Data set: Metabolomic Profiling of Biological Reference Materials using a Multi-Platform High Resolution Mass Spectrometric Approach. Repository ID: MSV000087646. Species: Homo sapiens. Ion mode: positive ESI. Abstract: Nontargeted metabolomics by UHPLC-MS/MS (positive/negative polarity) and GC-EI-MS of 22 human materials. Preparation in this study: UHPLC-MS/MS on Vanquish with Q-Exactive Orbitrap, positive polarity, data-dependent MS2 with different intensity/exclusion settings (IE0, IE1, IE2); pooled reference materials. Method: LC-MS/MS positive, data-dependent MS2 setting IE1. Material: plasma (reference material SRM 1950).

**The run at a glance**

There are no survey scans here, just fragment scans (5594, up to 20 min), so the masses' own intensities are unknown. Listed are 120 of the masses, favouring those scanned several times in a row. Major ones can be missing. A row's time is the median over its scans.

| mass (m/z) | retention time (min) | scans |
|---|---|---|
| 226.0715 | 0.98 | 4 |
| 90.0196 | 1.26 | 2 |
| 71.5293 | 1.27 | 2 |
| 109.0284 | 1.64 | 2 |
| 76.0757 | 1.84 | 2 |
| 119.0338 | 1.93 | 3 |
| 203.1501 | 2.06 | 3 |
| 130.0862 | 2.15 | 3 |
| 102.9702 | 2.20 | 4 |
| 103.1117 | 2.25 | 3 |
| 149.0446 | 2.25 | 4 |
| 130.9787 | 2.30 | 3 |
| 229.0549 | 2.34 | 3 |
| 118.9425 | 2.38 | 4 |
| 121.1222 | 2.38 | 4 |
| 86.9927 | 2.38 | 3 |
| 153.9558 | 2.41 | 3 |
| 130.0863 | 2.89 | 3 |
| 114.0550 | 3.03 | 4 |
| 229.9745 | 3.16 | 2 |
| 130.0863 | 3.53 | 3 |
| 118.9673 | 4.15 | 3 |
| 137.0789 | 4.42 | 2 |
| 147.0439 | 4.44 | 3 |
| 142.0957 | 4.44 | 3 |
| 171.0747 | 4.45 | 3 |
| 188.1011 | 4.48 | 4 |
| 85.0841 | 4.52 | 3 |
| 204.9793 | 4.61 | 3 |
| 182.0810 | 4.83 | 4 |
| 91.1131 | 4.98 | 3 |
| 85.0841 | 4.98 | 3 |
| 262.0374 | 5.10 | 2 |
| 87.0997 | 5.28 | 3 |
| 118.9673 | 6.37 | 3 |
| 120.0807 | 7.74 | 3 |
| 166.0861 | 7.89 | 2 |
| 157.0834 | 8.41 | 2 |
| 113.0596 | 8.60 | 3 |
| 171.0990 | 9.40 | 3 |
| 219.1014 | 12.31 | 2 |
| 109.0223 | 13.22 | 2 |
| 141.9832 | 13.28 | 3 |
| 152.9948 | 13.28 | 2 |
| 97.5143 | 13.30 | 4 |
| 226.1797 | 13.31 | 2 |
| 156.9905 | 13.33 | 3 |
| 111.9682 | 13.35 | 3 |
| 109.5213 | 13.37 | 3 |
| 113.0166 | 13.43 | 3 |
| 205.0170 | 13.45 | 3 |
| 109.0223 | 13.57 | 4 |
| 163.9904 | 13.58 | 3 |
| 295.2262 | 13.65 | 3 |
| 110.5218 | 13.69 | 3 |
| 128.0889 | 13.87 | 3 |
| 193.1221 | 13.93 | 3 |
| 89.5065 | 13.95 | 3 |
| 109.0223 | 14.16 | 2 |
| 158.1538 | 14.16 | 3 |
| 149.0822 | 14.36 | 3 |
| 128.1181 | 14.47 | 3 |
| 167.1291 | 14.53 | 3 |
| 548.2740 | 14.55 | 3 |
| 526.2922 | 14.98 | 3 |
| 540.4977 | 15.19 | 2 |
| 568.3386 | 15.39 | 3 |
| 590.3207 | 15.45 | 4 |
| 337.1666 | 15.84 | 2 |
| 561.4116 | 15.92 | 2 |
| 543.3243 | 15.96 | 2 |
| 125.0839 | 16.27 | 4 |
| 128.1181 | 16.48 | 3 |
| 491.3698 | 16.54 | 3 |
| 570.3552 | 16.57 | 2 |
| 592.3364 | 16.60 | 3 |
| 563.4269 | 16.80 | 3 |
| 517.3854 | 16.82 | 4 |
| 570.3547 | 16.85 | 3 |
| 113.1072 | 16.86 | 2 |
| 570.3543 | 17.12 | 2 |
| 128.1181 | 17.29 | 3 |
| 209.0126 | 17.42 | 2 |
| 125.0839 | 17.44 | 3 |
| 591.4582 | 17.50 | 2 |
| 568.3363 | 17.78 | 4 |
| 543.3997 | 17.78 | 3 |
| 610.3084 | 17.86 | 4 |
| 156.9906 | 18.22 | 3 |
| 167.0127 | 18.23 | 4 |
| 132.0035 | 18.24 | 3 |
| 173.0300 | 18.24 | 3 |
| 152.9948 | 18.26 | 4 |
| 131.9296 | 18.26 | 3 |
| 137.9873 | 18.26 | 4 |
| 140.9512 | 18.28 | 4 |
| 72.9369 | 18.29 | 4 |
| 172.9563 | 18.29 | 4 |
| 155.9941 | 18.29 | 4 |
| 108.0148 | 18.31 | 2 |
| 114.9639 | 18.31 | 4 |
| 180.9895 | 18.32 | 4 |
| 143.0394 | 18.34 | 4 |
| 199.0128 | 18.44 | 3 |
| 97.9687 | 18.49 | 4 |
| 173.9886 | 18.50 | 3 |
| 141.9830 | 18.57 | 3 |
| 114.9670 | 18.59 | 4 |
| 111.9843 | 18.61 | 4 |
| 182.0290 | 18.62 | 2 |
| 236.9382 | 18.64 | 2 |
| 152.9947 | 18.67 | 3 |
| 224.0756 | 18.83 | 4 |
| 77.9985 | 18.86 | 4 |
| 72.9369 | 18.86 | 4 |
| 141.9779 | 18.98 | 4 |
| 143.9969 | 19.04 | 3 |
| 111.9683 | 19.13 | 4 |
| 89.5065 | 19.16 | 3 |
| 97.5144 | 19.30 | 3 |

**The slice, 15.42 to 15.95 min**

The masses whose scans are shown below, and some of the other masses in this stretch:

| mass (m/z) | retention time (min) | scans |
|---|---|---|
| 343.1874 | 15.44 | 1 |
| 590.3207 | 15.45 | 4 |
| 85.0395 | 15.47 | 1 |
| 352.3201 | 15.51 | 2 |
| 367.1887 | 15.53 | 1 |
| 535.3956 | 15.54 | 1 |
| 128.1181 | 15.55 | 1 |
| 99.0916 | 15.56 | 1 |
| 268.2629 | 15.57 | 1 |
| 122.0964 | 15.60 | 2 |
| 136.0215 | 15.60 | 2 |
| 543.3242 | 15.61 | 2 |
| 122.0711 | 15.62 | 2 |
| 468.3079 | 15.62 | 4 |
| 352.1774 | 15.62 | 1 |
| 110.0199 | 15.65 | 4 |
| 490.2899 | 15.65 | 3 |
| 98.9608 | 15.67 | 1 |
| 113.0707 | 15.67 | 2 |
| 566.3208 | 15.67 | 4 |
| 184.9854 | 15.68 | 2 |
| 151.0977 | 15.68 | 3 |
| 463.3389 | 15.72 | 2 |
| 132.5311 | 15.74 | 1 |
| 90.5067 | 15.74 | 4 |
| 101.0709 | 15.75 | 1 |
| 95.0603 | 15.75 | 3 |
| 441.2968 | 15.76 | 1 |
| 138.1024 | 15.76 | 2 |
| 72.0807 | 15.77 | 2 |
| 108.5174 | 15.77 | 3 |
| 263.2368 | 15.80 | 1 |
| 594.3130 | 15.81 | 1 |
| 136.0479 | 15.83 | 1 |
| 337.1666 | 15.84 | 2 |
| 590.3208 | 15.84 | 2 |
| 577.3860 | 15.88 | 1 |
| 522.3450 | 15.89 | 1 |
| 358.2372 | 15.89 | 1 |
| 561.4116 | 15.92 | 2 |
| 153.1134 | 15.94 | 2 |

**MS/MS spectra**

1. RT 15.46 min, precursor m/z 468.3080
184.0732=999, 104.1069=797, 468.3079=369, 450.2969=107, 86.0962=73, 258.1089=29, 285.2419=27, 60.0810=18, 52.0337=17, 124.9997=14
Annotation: Level 3: LPC 14:0 | C22H46NO7P | [M+H]+.
Peak formulas, by exact mass: 86.0962 C5H12N+ | 104.1069 C5H14NO+ | 184.0732 C5H15NO4P+ | 450.2969 C22H45NO6P+ (H2O lost) | 468.3079 C22H47NO7P+ precursor

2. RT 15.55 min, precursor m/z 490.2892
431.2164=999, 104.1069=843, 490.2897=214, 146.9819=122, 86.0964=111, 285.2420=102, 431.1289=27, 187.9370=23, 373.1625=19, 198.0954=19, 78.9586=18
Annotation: C22H46NO7P, seen as [M+Na]+: LPC 14:0. The spectrum gives chain length, not branching or attachment site.
Peak formulas, by exact mass: 86.0964 C5H12N+ | 104.1069 C5H14NO+ | 146.9819 C2H5NaO4P+ | 285.2420 C17H33O3+ | 431.2164 C19H37NaO7P+ (C3H9N lost) | 490.2897 C22H46NNaO7P+ precursor

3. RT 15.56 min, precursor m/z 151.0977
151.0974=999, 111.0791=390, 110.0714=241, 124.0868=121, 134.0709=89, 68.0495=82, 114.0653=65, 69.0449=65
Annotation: Composition C7H11N4+; not identified further.
Peak formulas, by exact mass: 68.0495 C4H6N+ (C3H5N3 lost) | 69.0449 C3H5N2+ (C4H6N2 lost) | 110.0714 C5H8N3+ (C2H3N lost) | 124.0868 C6H10N3+ (HCN lost) | 134.0709 C7H8N3+ (NH3 lost) | 151.0974 C7H11N4+ precursor

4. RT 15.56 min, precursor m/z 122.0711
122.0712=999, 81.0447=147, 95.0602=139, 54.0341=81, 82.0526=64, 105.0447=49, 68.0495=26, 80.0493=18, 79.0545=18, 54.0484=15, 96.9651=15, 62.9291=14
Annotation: Composition C6H8N3+; not identified further.
Peak formulas, by exact mass: 54.0341 C3H4N+ (C3H4N2 lost) | 68.0495 C4H6N+ (C2H2N2 lost) | 80.0493 C5H6N+ (CH2N2 lost) | 81.0447 C4H5N2+ (C2H3N lost) | 95.0602 C5H7N2+ (HCN lost) | 105.0447 C6H5N2+ (NH3 lost) | 122.0712 C6H8N3+ precursor

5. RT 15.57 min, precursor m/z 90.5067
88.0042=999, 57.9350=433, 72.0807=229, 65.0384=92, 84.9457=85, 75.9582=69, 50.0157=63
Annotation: No confident formula. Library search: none.

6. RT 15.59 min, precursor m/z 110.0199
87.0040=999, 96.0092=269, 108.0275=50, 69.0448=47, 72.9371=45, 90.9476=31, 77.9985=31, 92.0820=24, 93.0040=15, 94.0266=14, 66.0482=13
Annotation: Likely inorganic or metal-containing ion.

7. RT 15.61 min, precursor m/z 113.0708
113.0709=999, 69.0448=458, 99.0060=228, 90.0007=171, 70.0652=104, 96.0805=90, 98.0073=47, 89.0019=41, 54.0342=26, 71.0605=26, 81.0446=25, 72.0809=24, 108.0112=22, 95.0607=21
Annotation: Ion C5H9N2O+, likely [M+H]+ of C5H8N2O; structure open.
Peak formulas, by exact mass: 54.0342 C3H4N+ (C2H5NO lost) | 69.0448 C3H5N2+ (C2H4O lost) | 70.0652 C4H8N+ (HNCO lost) | 71.0605 C3H7N2+ (C2H2O lost) | 81.0446 C4H5N2+ (CH4O lost) | 95.0607 C5H7N2+ (H2O lost) | 113.0709 C5H9N2O+ precursor
Structure candidates for C5H8N2O [M+H]+, most likely first: OCCn1ccnc1 0.45 | other 0.55

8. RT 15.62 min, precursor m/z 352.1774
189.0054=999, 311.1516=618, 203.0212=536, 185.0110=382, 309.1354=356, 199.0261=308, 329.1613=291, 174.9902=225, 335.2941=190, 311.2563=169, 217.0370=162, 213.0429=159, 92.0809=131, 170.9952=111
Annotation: No confident formula. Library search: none.

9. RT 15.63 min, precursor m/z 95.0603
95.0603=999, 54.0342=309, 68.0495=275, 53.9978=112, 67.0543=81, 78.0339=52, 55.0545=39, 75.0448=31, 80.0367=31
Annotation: Composition C5H7N2+; not identified further.
Peak formulas, by exact mass: 54.0342 C3H4N+ (C2H3N lost) | 55.0545 C4H7+ (CN2 lost) | 68.0495 C4H6N+ (HCN lost) | 78.0339 C5H4N+ (NH3 lost) | 80.0367 C4H4N2+• | 95.0603 C5H7N2+ precursor

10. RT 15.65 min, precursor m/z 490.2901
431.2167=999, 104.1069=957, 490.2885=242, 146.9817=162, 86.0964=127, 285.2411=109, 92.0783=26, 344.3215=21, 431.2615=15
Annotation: LPC 14:0, C22H46NO7P, [M+Na]+ (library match). The spectrum gives chain length, not branching or attachment site.
Peak formulas, by exact mass: 86.0964 C5H12N+ | 104.1069 C5H14NO+ | 146.9817 C2H5NaO4P+ | 431.2167 C19H37NaO7P+ (C3H9N lost) | 490.2885 C22H46NNaO7P+ precursor

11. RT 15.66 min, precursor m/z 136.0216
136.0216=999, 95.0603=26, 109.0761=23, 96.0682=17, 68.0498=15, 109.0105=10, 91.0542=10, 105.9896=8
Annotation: Tentative composition C7H6NS+.

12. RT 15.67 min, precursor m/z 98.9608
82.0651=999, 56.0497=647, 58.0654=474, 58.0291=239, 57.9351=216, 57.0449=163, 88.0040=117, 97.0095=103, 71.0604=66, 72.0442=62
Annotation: No confident formula. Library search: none.

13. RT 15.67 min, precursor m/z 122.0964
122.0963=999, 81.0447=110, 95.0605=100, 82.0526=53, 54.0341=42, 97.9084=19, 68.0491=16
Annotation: Ion C8H12N+, likely [M+H]+ of C8H11N; structure open.

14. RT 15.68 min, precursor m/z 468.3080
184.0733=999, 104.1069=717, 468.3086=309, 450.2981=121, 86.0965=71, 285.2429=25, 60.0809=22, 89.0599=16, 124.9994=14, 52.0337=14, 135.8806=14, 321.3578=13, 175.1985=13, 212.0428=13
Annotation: LPC 14:0, C22H46NO7P, [M+H]+; lysophosphatidylcholine by its class-specific fragments.
Peak formulas, by exact mass: 86.0965 C5H12N+ | 104.1069 C5H14NO+ | 184.0733 C5H15NO4P+ | 450.2981 C22H45NO6P+ (H2O lost) | 468.3086 C22H47NO7P+ precursor

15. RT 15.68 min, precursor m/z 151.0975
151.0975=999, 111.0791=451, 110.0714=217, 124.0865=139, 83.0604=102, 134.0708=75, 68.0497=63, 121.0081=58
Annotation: Composition C7H11N4+; not identified further.
Peak formulas, by exact mass: 68.0497 C4H6N+ (C3H5N3 lost) | 83.0604 C4H7N2+ (C3H4N2 lost) | 110.0714 C5H8N3+ (C2H3N lost) | 124.0865 C6H10N3+ (HCN lost) | 134.0708 C7H8N3+ (NH3 lost) | 151.0975 C7H11N4+ precursor

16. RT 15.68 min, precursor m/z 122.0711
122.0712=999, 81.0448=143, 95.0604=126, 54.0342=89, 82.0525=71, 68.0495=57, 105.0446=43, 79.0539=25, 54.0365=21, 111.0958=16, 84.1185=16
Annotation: Composition C6H8N3+; not identified further.
Peak formulas, by exact mass: 54.0342 C3H4N+ (C3H4N2 lost) | 68.0495 C4H6N+ (C2H2N2 lost) | 81.0448 C4H5N2+ (C2H3N lost) | 95.0604 C5H7N2+ (HCN lost) | 105.0446 C6H5N2+ (NH3 lost) | 122.0712 C6H8N3+ precursor

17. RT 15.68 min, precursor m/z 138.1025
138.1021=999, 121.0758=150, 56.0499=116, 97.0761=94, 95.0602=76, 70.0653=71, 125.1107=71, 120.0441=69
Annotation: Composition C7H12N3+; not identified further.
Peak formulas, by exact mass: 56.0499 C3H6N+ (C4H6N2 lost) | 70.0653 C4H8N+ (C3H4N2 lost) | 95.0602 C5H7N2+ (C2H5N lost) | 97.0761 C5H9N2+ (C2H3N lost) | 121.0758 C7H9N2+ (NH3 lost) | 138.1021 C7H12N3+ precursor

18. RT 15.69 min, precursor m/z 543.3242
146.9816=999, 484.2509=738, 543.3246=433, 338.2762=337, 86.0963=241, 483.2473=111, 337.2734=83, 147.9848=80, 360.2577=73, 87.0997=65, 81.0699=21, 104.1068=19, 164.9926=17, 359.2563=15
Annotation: Likely the lipid LPC 18:2 (C26H50NO7P, [M+Na]+). The selected precursor is its M+1 isotope peak.

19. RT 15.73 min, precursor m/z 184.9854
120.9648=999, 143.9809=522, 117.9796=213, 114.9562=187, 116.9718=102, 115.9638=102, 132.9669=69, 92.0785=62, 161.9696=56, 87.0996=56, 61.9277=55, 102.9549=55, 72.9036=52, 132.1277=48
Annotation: Likely inorganic or metal-containing ion. A better scan would help confirm this.

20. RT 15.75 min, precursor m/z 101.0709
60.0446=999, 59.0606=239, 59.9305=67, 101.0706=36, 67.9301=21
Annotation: Composition C4H9N2O+; not identified further.
Peak formulas, by exact mass: 59.0606 C2H7N2+ (C2H2O lost) | 60.0446 C2H6NO+ (C2H3N lost) | 101.0706 C4H9N2O+ precursor

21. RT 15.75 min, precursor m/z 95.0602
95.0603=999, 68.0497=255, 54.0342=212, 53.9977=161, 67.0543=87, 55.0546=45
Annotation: Composition C5H7N2+; not identified further.
Peak formulas, by exact mass: 54.0342 C3H4N+ (C2H3N lost) | 55.0546 C4H7+ (CN2 lost) | 68.0497 C4H6N+ (HCN lost) | 95.0603 C5H7N2+ precursor

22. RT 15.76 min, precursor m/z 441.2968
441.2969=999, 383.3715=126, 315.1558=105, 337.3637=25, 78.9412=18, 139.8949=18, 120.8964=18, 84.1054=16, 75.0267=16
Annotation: Tentative composition C26H42NaO4+.

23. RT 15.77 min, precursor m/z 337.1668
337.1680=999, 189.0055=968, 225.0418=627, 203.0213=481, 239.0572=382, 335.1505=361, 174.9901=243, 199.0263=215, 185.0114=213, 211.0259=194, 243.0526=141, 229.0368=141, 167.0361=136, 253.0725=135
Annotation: Likely metal adduct ion.

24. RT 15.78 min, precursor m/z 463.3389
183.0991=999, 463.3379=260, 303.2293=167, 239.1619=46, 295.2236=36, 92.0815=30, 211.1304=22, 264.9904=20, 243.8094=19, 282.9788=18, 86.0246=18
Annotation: Tentative formulas, best first: C26H48NaO5+ 0.11. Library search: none.

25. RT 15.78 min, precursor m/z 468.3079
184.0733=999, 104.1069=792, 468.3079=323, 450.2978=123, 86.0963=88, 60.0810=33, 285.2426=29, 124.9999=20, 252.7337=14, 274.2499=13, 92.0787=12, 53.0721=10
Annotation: Lipid: LPC 14:0 (C22H46NO7P, [M+H]+).
Peak formulas, by exact mass: 86.0963 C5H12N+ | 104.1069 C5H14NO+ | 184.0733 C5H15NO4P+ | 450.2978 C22H45NO6P+ (H2O lost) | 468.3079 C22H47NO7P+ precursor

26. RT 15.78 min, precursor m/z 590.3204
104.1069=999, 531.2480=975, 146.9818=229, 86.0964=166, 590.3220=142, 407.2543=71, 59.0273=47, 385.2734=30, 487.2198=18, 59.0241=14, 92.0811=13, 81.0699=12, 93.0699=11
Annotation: A weak lead: LPC 22:6, C30H50NO7P, [M+Na]+.
Peak formulas, by exact mass: 86.0964 C5H12N+ | 104.1069 C5H14NO+ | 146.9818 C2H5NaO4P+ | 531.2480 C27H41NaO7P+ (C3H9N lost) | 590.3220 C30H50NNaO7P+ precursor

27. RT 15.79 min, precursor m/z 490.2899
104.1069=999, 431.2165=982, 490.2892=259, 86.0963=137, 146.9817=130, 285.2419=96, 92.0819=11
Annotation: LPC 14:0, C22H46NO7P, [M+Na]+ (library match). The spectrum gives chain length, not branching or attachment site. Belongs to lysophosphatidylcholine.
Peak formulas, by exact mass: 86.0963 C5H12N+ | 104.1069 C5H14NO+ | 146.9817 C2H5NaO4P+ | 285.2419 C17H33O3+ | 431.2165 C19H37NaO7P+ (C3H9N lost) | 490.2892 C22H46NNaO7P+ precursor

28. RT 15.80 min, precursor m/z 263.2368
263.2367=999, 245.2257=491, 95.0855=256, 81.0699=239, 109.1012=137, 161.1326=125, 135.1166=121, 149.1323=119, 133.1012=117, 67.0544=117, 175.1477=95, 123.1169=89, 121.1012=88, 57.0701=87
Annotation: Composition C18H31O+; not identified further. Class: Fatty Acyls.
Peak formulas, by exact mass: 57.0701 C4H9+ | 67.0544 C5H7+ | 81.0699 C6H9+ | 95.0855 C7H11+ | 109.1012 C8H13+ | 121.1012 C9H13+ | 123.1169 C9H15+ | 133.1012 C10H13+ | 135.1166 C10H15+ | 149.1323 C11H17+ | 161.1326 C12H17+ | 175.1477 C13H19+ (C5H12O lost) | 245.2257 C18H29+ (H2O lost) | 263.2367 C18H31O+ precursor

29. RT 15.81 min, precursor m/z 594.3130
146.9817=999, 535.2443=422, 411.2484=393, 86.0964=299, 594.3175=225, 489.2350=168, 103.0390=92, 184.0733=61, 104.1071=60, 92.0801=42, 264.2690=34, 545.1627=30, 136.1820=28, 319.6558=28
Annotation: Tentative composition C29H50NNaO8P+.
Peak formulas, by exact mass: 86.0964 C5H12N+ | 103.0390 C4H7O3+ | 104.1071 C5H14NO+ | 146.9817 C2H5NaO4P+ | 535.2443 C26H41NaO8P+ (C3H9N lost) | 594.3175 C29H50NNaO8P+ precursor

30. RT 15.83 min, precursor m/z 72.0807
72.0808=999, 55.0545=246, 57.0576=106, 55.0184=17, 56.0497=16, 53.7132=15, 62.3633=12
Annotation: Ion C4H10N+, likely [M+H]+ of C4H9N; structure open.
Peak formulas, by exact mass: 55.0545 C4H7+ (NH3 lost) | 56.0497 C3H6N+ (CH4 lost) | 72.0808 C4H10N+ precursor

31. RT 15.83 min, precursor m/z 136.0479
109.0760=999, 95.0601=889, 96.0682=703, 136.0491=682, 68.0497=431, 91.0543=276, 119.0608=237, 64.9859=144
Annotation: Composition C4H7N3NaO+; not identified further. Another ion of the same compound would help confirm this.

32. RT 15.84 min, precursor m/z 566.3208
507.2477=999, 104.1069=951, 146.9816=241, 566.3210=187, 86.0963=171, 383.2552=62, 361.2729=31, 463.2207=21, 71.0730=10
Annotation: Likely the lipid LPC 20:4 (C28H50NO7P, [M+Na]+).
Peak formulas, by exact mass: 86.0963 C5H12N+ | 104.1069 C5H14NO+ | 146.9816 C2H5NaO4P+ | 507.2477 C25H41NaO7P+ (C3H9N lost) | 566.3210 C28H50NNaO7P+ precursor

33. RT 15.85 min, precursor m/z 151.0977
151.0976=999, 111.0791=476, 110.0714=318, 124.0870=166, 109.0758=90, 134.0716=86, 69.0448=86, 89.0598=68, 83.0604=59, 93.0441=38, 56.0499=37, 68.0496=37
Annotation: Composition C7H11N4+; not identified further.
Peak formulas, by exact mass: 56.0499 C3H6N+ (C4H5N3 lost) | 68.0496 C4H6N+ (C3H5N3 lost) | 69.0448 C3H5N2+ (C4H6N2 lost) | 83.0604 C4H7N2+ (C3H4N2 lost) | 93.0441 C5H5N2+ (C2H6N2 lost) | 109.0758 C6H9N2+ (CH2N2 lost) | 110.0714 C5H8N3+ (C2H3N lost) | 124.0870 C6H10N3+ (HCN lost) | 134.0716 C7H8N3+ (NH3 lost) | 151.0976 C7H11N4+ precursor

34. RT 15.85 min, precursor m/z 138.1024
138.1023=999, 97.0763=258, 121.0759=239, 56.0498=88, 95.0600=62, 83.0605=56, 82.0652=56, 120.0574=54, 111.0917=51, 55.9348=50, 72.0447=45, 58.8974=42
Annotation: Composition C7H12N3+; not identified further.
Peak formulas, by exact mass: 56.0498 C3H6N+ (C4H6N2 lost) | 82.0652 C5H8N+ (C2H4N2 lost) | 83.0605 C4H7N2+ (C3H5N lost) | 95.0600 C5H7N2+ (C2H5N lost) | 97.0763 C5H9N2+ (C2H3N lost) | 111.0917 C6H11N2+ (HCN lost) | 121.0759 C7H9N2+ (NH3 lost) | 138.1023 C7H12N3+ precursor

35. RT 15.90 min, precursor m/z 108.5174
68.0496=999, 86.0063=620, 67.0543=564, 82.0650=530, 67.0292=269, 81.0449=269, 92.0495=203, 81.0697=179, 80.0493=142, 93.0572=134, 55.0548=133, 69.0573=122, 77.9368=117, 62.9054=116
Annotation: No confident formula. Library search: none.

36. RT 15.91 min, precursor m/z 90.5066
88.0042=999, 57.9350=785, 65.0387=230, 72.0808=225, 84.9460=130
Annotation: No confident formula. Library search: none.

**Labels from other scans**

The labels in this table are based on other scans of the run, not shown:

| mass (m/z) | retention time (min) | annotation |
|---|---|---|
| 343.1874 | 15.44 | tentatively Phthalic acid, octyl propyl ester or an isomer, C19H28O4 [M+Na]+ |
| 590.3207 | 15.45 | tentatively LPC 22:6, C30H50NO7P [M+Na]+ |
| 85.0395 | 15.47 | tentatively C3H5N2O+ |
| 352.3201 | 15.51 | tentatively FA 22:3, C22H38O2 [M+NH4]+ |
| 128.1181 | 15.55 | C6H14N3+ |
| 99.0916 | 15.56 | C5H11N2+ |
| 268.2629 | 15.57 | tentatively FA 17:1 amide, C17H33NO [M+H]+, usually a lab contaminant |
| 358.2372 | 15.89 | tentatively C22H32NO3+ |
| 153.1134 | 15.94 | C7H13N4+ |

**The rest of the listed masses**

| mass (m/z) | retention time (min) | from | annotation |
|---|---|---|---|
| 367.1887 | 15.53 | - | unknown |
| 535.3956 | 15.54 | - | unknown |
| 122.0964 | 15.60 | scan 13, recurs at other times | probably C8H11N [M+H]+ (perhaps background, or a peak's tail) |
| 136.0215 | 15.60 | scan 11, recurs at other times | tentatively C7H6NS+ (perhaps background, or a peak's tail) |
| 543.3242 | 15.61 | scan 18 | perhaps an isotope peak of C26H50NNaO7P+ |
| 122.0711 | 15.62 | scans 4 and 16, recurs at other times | C6H8N3+ (perhaps background, or a peak's tail) |
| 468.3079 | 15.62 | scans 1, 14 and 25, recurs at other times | LPC 14:0, C22H46NO7P [M+H]+ (perhaps background, or a peak's tail) |
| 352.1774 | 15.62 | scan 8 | unknown |
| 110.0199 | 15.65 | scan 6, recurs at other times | probably an inorganic or metal-containing ion (perhaps background, or a peak's tail) |
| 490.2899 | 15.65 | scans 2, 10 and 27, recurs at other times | putatively LPC 14:0, C22H46NO7P [M+Na]+ (perhaps background, or a peak's tail) |
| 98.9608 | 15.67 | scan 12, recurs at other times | unknown (perhaps background, or a peak's tail) |
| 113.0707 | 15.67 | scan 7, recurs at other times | probably C5H8N2O [M+H]+ (perhaps background, or a peak's tail) |
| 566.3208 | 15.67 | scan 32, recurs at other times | likely LPC 20:4, C28H50NO7P [M+Na]+ (perhaps background, or a peak's tail) |
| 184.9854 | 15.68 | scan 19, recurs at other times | probably an inorganic or metal-containing ion (perhaps background, or a peak's tail) |
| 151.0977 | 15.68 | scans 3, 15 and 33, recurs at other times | C7H11N4+ (perhaps background, or a peak's tail) |
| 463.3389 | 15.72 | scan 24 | unknown |
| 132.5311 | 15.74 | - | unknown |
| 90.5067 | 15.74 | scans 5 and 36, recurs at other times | unknown (perhaps background, or a peak's tail) |
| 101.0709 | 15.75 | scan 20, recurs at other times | C4H9N2O+ (perhaps background, or a peak's tail) |
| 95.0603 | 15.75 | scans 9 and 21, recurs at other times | C5H7N2+ (perhaps background, or a peak's tail) |
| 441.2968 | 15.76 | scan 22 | tentatively C26H42NaO4+ |
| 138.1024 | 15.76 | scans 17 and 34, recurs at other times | C7H12N3+ (perhaps background, or a peak's tail) |
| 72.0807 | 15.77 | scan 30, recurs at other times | probably C4H9N [M+H]+ (perhaps background, or a peak's tail) |
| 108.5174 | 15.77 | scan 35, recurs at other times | unknown (perhaps background, or a peak's tail) |
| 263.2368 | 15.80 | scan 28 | C18H31O+ |
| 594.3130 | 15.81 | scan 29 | tentatively C29H50NNaO8P+ |
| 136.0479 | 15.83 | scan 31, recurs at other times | probably C4H7N3NaO+ (perhaps background, or a peak's tail) |
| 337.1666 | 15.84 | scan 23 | probably a metal adduct ion |
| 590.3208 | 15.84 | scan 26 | tentatively LPC 22:6, C30H50NO7P [M+Na]+ |
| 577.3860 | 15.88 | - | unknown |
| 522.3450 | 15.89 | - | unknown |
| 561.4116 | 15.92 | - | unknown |